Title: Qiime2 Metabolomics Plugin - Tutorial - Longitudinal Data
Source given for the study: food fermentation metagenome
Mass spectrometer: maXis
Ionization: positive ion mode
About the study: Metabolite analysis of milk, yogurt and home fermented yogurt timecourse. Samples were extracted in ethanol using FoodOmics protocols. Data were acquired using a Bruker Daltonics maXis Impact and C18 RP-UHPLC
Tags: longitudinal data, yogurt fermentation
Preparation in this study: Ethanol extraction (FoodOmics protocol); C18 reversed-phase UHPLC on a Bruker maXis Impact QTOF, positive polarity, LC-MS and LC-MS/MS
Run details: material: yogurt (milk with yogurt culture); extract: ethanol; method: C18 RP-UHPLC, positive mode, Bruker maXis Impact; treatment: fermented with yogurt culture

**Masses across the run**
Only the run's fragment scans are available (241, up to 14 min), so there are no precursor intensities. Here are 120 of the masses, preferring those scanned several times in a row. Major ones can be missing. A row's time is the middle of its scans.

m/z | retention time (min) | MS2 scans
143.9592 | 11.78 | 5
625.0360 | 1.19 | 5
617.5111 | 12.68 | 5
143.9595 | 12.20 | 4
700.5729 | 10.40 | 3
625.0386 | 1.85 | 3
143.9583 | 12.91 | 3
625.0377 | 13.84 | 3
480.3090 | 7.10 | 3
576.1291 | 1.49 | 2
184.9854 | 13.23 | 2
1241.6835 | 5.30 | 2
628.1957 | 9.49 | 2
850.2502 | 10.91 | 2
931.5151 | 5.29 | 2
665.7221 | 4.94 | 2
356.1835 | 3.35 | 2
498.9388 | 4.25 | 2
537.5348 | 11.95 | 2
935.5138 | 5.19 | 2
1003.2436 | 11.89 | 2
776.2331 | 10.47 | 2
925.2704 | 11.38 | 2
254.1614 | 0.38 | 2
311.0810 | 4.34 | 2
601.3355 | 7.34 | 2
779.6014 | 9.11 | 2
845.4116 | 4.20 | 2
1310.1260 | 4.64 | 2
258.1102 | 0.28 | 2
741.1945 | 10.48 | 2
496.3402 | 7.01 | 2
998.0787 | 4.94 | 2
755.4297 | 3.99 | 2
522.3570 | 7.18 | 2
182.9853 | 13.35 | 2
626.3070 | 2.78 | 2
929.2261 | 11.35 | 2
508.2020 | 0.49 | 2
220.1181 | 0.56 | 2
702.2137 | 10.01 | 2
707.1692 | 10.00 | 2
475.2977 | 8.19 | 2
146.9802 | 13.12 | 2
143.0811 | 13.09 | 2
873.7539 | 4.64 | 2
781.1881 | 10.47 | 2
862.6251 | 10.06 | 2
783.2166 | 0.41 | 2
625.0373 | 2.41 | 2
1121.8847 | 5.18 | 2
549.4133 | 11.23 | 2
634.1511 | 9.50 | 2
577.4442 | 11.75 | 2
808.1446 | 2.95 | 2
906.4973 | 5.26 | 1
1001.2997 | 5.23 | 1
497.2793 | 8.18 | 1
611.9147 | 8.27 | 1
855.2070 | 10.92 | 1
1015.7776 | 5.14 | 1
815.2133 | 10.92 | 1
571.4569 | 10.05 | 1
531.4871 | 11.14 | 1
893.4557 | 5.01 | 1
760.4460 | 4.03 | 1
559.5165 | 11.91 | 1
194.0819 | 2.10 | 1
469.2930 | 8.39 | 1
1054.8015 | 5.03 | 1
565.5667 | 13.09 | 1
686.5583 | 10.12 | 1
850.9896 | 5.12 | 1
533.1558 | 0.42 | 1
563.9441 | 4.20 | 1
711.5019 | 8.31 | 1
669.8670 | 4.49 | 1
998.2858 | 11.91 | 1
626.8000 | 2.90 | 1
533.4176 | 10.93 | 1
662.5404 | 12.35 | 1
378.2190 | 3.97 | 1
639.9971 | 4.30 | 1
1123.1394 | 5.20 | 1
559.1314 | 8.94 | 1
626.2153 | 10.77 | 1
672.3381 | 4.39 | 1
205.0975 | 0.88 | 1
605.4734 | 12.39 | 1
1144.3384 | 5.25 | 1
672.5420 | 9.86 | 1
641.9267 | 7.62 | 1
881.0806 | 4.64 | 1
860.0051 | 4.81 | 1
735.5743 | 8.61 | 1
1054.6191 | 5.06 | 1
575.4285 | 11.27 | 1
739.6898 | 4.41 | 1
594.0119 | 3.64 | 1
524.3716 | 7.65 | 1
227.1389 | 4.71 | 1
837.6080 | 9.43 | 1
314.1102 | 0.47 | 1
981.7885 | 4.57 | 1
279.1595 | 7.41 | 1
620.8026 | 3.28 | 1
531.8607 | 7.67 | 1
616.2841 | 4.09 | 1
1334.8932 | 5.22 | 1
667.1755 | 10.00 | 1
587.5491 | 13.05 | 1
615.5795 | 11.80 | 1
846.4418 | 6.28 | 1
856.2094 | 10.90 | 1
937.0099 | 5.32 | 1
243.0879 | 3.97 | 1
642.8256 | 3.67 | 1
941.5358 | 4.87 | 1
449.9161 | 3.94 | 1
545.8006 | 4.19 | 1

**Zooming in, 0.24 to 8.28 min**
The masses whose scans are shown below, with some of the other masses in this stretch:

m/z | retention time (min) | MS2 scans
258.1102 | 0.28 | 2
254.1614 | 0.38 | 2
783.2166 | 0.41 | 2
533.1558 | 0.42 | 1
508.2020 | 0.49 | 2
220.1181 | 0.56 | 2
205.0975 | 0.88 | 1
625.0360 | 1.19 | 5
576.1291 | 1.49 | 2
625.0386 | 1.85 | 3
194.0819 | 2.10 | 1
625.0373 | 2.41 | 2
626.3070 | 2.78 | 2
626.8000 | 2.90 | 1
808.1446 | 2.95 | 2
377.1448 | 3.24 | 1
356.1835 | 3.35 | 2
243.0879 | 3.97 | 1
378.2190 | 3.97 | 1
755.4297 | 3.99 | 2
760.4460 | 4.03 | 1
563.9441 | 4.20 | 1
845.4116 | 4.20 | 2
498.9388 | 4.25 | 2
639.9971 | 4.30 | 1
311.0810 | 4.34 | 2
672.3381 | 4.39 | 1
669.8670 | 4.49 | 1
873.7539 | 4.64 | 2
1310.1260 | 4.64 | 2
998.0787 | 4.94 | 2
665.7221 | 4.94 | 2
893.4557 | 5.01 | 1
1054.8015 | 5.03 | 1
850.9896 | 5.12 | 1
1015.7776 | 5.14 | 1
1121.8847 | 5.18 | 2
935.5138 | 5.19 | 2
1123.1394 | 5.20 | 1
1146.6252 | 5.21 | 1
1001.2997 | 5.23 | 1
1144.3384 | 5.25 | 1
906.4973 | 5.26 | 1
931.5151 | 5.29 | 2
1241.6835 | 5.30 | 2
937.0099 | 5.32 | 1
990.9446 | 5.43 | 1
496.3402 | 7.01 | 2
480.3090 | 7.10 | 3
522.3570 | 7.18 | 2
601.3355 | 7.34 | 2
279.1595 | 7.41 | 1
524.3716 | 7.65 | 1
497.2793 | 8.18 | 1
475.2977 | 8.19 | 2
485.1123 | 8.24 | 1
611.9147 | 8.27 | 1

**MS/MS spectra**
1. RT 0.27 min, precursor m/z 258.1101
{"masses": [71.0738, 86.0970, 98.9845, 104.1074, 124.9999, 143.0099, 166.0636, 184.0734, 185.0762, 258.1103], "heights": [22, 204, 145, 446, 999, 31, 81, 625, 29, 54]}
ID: C8H20NO6P, seen as [M+H]+. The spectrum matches Glycero-3-phosphocholine, C[N+](C)(C)CCOP(=O)([O-])OCC(O)CO (MSI level 2). Class: Lipids and lipid-like molecules > Glycerophospholipids.
Fragment ions:
  86.0970 C5H12N+
  98.9845 H4O4P+
  104.1074 C5H14NO+ choline
  124.9999 C2H6O4P+
  166.0636 C5H13NO3P+ (*P(=O)([O-])OCC[N+](C)(C)C)
  184.0734 C5H15NO4P+ phosphocholine head group
  258.1103 C8H21NO6P+ (precursor)

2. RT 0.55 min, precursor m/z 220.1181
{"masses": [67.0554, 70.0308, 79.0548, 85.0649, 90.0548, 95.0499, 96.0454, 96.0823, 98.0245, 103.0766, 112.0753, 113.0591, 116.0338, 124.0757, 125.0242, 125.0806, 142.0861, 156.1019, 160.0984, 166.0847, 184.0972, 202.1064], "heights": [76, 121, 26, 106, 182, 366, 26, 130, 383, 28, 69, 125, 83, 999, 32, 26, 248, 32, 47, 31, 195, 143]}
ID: [M+H]+ of C9H17NO5: pantothenic acid, CC(C)(CO)C(O)C(=O)NCCC(=O)O. Likely class: Organooxygen compounds.
Ranked candidates for C9H17NO5 [M+H]+:
  pantothenic acid, CC(C)(CO)C(O)C(=O)NCCC(=O)O, p=0.95
  other, p=0.05
Fragment ions:
  85.0649 C5H9O+
  90.0548 C3H8NO2+
  95.0499 C6H7O+
  98.0245 C4H4NO2+
  112.0753 C6H10NO+
  113.0591 C6H9O2+
  116.0338 C4H6NO3+ (*C(=O)NCCC(=O)O)
  124.0757 C7H10NO+
  142.0861 C7H12NO2+ (loss of C2H6O3)
  184.0972 C9H14NO3+ (loss of 2 H2O)

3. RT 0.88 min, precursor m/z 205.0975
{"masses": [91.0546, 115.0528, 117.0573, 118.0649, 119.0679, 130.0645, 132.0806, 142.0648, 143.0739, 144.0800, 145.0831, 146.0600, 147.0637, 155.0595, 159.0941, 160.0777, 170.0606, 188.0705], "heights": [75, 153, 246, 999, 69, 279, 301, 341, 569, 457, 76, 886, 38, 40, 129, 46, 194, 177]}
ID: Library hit: Tryptophan; C11H12N2O2; [M+H]+; NC(Cc1c[nH]c2ccccc12)C(=O)O. Compound class: Organoheterocyclic compounds > Indoles and derivatives.
Fragment ions:
  91.0546 C7H7+
  117.0573 C8H7N+•
  118.0649 C8H8N+ (*c1c[nH]c2ccccc12)
  130.0645 C9H8N+ indolylmethyl (quinolinium)
  132.0806 C9H10N+ (*Cc1c[nH]c2ccccc12)
  142.0648 C10H8N+ (loss of CH5NO2)
  143.0739 C10H9N+•
  144.0800 C10H10N+ (loss of CH3NO2)
  146.0600 C9H8NO+ (loss of C2H5NO)
  170.0606 C11H8NO+ (loss of H2O + NH3)
  188.0705 C11H10NO2+ (loss of NH3)

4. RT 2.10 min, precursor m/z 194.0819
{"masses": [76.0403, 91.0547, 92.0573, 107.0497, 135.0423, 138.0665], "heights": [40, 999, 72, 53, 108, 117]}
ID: Composition C10H12NO3+; not identified further.
Fragment ions:
  76.0403 C2H6NO2+
  91.0547 C7H7+
  107.0497 C7H7O+ (loss of C3H5NO2)

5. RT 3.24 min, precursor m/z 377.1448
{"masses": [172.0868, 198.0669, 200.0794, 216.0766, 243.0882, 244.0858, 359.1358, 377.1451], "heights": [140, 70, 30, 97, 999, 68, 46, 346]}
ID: Neutral formula C17H20N4O6 ([M+H]+); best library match Riboflavin, SMILES O=c1[nH]c(=O)nc2n(CC(O)C(O)C(O)CO)c3cc(C)c(C)cc3nc1-2. Belongs to Pteridines and derivatives.
Fragment ions:
  172.0868 C10H10N3+
  198.0669 C11H8N3O+
  243.0882 C12H11N4O2+ (*n1c2nc(=O)[nH]c(=O)c-2nc2cc(C)c(C)cc21)
  359.1358 C17H19N4O5+ (loss of H2O)
  377.1451 C17H21N4O6+ (precursor)

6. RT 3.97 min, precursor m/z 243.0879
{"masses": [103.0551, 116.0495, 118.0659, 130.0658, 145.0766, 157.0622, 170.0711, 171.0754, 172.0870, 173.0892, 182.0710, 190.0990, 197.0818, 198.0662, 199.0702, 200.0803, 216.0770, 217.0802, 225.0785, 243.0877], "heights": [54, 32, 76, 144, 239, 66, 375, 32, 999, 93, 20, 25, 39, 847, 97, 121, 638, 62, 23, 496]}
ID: C12H10N4O2, seen as [M+H]+. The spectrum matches lumichrome, Cc1cc2nc3[nH]c(=O)[nH]c(=O)c3nc2cc1C (MSI level 2). Belongs to Pteridines and derivatives.
Fragment ions:
  103.0551 C8H7+
  118.0659 C8H8N+
  130.0658 C9H8N+
  145.0766 C9H9N2+ (loss of C3H2N2O2)
  170.0711 C10H8N3+ (loss of C2H3NO2)
  172.0870 C10H10N3+ (loss of C2HNO2)
  182.0710 C11H8N3+ (loss of CH3NO2)
  197.0818 C11H9N4+ (loss of CH2O2)
  198.0662 C11H8N3O+ (loss of CH3NO)
  216.0770 C11H10N3O2+ (loss of HCN)
  243.0877 C12H11N4O2+ (precursor)

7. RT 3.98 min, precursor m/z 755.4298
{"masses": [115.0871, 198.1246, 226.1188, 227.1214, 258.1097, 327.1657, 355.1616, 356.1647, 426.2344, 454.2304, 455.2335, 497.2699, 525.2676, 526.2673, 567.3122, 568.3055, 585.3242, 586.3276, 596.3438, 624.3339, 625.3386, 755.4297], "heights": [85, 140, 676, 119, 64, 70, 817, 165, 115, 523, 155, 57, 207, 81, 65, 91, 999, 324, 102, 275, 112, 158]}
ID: C34H59N8O11+; most likely C34H58N8O11 as [M+H]+. No structure assigned.
Fragment ions:
  115.0871 C5H11N2O+
  198.1246 C9H16N3O2+
  226.1188 C10H16N3O3+
  258.1097 C11H12N7O+
  355.1616 C15H23N4O6+
  454.2304 C20H32N5O7+
  525.2676 C23H37N6O8+
  585.3242 C26H45N6O9+
  624.3339 C28H46N7O9+
  755.4297 C34H59N8O11+ (precursor)

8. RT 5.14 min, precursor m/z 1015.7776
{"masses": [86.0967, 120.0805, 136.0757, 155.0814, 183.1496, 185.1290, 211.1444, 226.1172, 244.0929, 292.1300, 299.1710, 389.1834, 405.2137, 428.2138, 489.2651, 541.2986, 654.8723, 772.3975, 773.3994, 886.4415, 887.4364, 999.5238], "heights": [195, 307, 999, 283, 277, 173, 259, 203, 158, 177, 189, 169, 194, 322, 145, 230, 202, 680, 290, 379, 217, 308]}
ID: Low-mass fragments fit 155.0814 C7H11N2O2+, 136.0757 C8H10NO+, 120.0805 C8H10N+, 86.0967 C5H12N+.

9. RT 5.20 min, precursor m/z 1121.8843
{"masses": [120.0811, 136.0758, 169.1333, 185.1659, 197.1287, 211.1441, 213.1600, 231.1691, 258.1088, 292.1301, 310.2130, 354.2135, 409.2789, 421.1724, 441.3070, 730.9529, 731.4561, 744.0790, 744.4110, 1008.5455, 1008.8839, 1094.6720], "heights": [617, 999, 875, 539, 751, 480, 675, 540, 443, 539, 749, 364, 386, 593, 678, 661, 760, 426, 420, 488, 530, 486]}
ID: Low-mass fragments fit 169.1333 C9H17N2O+, 136.0758 C8H10NO+, 120.0811 C8H10N+.

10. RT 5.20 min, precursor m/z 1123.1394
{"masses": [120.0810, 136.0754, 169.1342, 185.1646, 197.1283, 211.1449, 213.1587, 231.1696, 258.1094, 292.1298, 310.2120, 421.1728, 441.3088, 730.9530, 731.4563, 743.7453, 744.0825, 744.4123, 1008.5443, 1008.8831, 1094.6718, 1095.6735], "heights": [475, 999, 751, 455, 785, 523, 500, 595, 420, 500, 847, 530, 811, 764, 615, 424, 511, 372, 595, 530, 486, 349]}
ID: Low-mass fragments fit 169.1342 C9H17N2O+, 136.0754 C8H10NO+, 120.0810 C8H10N+.

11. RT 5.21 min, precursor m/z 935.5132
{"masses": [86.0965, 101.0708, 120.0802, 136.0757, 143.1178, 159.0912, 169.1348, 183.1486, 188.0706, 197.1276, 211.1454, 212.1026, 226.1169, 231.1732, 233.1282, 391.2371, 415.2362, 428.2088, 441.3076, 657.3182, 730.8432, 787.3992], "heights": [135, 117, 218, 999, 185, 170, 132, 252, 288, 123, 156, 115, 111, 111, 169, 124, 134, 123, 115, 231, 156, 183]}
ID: Low-mass fragments fit 143.1178 C7H15N2O+, 136.0757 C8H10NO+, 101.0708 C4H9N2O+, 86.0965 C5H12N+.

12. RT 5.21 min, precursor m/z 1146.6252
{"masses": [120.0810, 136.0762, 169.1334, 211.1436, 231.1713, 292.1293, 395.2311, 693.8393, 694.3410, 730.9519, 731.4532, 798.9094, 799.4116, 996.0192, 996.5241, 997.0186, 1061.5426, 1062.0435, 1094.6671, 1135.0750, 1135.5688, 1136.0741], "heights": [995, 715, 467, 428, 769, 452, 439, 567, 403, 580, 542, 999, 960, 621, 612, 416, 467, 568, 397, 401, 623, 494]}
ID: Low-mass fragments fit 169.1334 C9H17N2O+, 136.0762 C8H10NO+, 120.0810 C8H10N+.

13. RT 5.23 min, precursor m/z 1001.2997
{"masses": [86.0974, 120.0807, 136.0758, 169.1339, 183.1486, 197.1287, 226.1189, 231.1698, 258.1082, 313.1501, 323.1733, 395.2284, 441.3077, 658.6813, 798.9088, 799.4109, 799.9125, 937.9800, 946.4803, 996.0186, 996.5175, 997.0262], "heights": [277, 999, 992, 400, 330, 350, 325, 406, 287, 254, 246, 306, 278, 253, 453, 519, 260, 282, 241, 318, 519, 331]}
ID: Low-mass fragments fit 169.1339 C9H17N2O+, 136.0758 C8H10NO+, 120.0807 C8H10N+.

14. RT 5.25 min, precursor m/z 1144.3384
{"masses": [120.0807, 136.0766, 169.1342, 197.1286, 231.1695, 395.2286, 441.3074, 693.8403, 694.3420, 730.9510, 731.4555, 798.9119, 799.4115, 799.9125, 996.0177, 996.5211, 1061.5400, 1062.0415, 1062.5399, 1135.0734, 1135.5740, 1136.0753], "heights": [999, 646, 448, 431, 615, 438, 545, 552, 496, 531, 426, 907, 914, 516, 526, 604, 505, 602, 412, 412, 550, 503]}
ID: Low-mass fragments fit 169.1342 C9H17N2O+, 120.0807 C8H10N+.

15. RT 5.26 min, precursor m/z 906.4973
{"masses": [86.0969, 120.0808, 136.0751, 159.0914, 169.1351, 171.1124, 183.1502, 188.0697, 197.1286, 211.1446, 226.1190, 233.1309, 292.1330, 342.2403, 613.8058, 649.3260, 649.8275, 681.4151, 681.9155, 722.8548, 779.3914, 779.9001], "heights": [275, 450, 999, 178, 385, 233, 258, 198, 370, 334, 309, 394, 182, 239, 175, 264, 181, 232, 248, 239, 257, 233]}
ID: Low-mass fragments fit 159.0914 C10H11N2+, 120.0808 C8H10N+, 86.0969 C5H12N+.

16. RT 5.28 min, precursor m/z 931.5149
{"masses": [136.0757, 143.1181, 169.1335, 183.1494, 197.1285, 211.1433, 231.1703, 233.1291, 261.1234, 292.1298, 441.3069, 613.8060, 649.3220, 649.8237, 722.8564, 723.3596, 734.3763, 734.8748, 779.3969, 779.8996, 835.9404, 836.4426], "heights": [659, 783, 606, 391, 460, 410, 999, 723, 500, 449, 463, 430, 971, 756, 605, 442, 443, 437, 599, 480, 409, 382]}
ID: Low-mass fragments fit 169.1335 C9H17N2O+, 143.1181 C7H15N2O+, 136.0757 C8H10NO+.

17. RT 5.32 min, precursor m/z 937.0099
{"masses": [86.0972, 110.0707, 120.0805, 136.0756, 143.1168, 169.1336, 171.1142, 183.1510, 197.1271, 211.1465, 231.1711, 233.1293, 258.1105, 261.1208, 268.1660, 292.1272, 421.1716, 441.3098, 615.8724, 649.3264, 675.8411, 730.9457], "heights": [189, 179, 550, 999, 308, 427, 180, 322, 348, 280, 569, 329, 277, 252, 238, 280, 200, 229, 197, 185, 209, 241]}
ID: Low-mass fragments fit 169.1336 C9H17N2O+, 136.0756 C8H10NO+, 120.0805 C8H10N+.

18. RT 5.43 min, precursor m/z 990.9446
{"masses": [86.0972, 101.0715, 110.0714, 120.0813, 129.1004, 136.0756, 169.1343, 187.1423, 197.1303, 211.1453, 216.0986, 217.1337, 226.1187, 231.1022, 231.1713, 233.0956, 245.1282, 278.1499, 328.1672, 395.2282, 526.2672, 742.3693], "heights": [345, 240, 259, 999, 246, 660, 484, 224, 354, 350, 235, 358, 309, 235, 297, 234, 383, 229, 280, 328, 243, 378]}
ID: Low-mass fragments fit 169.1343 C9H17N2O+, 136.0756 C8H10NO+, 120.0813 C8H10N+, 110.0714 C5H8N3+, 101.0715 C4H9N2O+.

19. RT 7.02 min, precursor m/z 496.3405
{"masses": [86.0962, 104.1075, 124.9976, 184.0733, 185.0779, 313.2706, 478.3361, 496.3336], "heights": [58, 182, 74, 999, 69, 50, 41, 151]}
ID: [M+H]+ of LPC 16:0, C24H50NO7P (rule-based lipid annotation). Branching and the place of the chain on the backbone are not determined.
Fragment ions:
  86.0962 C5H12N+
  104.1075 C5H14NO+
  184.0733 C5H15NO4P+

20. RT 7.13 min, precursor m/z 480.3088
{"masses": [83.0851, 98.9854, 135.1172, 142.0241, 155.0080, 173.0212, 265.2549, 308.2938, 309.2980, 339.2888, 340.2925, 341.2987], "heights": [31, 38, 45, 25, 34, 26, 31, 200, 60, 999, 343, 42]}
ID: Lipid: LPE 18:1 (C23H46NO7P, [M+H]+). The chain is known only by its carbons and double bonds.
Fragment ions:
  135.1172 C10H15+
  339.2888 C21H39O3+

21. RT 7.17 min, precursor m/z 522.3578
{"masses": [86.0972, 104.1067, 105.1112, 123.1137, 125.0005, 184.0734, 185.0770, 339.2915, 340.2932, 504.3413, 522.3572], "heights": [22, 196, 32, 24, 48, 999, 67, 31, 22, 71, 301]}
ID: lysophosphatidylcholine; LPC 18:1; C26H52NO7P; [M+H]+. The chain is known only by its carbons and double bonds.
Fragment ions:
  104.1067 C5H14NO+
  125.0005 C2H6O4P+
  184.0734 C5H15NO4P+
  522.3572 C26H53NO7P+ (precursor)

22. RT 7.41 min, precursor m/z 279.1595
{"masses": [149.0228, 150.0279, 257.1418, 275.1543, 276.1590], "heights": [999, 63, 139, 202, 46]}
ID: C16H23O4+; most likely C16H22O4 as [M+H]+. No structure assigned. Likely class: Benzene and substituted derivatives.
Fragment ions:
  149.0228 C8H5O3+

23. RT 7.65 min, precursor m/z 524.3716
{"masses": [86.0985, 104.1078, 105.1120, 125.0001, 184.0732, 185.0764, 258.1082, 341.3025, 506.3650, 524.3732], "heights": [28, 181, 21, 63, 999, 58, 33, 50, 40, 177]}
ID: Fragments are those of a lysophosphatidylcholine. Mass fits LPC 18:0, C26H54NO7P, as [M+H]+.
Fragment ions:
  104.1078 C5H14NO+
  125.0001 C2H6O4P+
  184.0732 C5H15NO4P+
  524.3732 C26H55NO7P+ (precursor)

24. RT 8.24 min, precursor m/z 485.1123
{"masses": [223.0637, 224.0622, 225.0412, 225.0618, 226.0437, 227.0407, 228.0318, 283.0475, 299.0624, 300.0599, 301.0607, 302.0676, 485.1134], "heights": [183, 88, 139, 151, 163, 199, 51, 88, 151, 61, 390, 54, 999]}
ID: Likely siloxane background ion.

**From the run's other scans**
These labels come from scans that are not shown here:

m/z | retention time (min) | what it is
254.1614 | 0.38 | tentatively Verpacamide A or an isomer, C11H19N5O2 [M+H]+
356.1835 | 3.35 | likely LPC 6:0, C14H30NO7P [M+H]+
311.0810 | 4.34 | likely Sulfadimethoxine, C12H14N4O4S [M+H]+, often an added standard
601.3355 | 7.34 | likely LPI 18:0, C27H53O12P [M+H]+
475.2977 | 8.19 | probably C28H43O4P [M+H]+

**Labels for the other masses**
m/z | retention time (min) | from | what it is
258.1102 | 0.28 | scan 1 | putatively Glycero-3-phosphocholine, C8H20NO6P [M+H]+
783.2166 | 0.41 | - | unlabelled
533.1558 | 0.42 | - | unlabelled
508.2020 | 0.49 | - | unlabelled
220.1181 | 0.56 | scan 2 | pantothenic acid, C9H17NO5 [M+H]+
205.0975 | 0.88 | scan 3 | putatively Tryptophan, C11H12N2O2 [M+H]+
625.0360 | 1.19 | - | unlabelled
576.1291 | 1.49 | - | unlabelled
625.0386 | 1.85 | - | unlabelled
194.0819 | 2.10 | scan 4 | C10H12NO3+
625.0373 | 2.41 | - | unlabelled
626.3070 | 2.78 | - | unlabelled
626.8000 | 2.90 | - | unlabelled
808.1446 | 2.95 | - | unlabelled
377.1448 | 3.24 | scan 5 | putatively Riboflavin, C17H20N4O6 [M+H]+
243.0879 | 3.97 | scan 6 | putatively lumichrome, C12H10N4O2 [M+H]+
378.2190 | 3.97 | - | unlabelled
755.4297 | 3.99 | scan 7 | probably C34H58N8O11 [M+H]+
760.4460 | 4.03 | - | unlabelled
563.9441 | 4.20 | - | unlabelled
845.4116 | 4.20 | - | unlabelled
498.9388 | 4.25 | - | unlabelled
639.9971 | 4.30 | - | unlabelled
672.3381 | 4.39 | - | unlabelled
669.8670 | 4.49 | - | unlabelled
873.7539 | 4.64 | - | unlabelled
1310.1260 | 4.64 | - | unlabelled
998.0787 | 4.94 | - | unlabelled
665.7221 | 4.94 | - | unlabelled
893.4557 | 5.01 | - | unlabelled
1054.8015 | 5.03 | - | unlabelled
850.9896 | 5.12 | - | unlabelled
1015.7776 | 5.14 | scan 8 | unlabelled
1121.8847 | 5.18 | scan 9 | unlabelled
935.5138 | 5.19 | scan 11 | unlabelled
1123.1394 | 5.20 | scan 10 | unlabelled
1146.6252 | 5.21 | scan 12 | unlabelled
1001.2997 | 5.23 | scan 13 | unlabelled
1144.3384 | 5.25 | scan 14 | unlabelled
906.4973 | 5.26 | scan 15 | unlabelled
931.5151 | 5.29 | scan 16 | unlabelled
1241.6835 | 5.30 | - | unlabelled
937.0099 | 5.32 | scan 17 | unlabelled
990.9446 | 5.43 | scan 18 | unlabelled
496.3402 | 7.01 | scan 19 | LPC 16:0, C24H50NO7P [M+H]+
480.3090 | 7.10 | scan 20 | LPE 18:1, C23H46NO7P [M+H]+
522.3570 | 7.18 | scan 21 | LPC 18:1, C26H52NO7P [M+H]+
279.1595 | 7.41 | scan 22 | probably C16H22O4 [M+H]+
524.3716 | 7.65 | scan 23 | LPC 18:0, C26H54NO7P [M+H]+
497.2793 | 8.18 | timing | probably [M+Na]+ of the molecule that gives 475.2977 (C28H43O4P)
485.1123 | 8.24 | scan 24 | probably a siloxane background ion
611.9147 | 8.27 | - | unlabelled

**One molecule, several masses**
- At 8.19 min, 2 masses probably come from one molecule, C28H43O4P: 475.2977 [M+H]+ and 497.2793 [M+Na]+.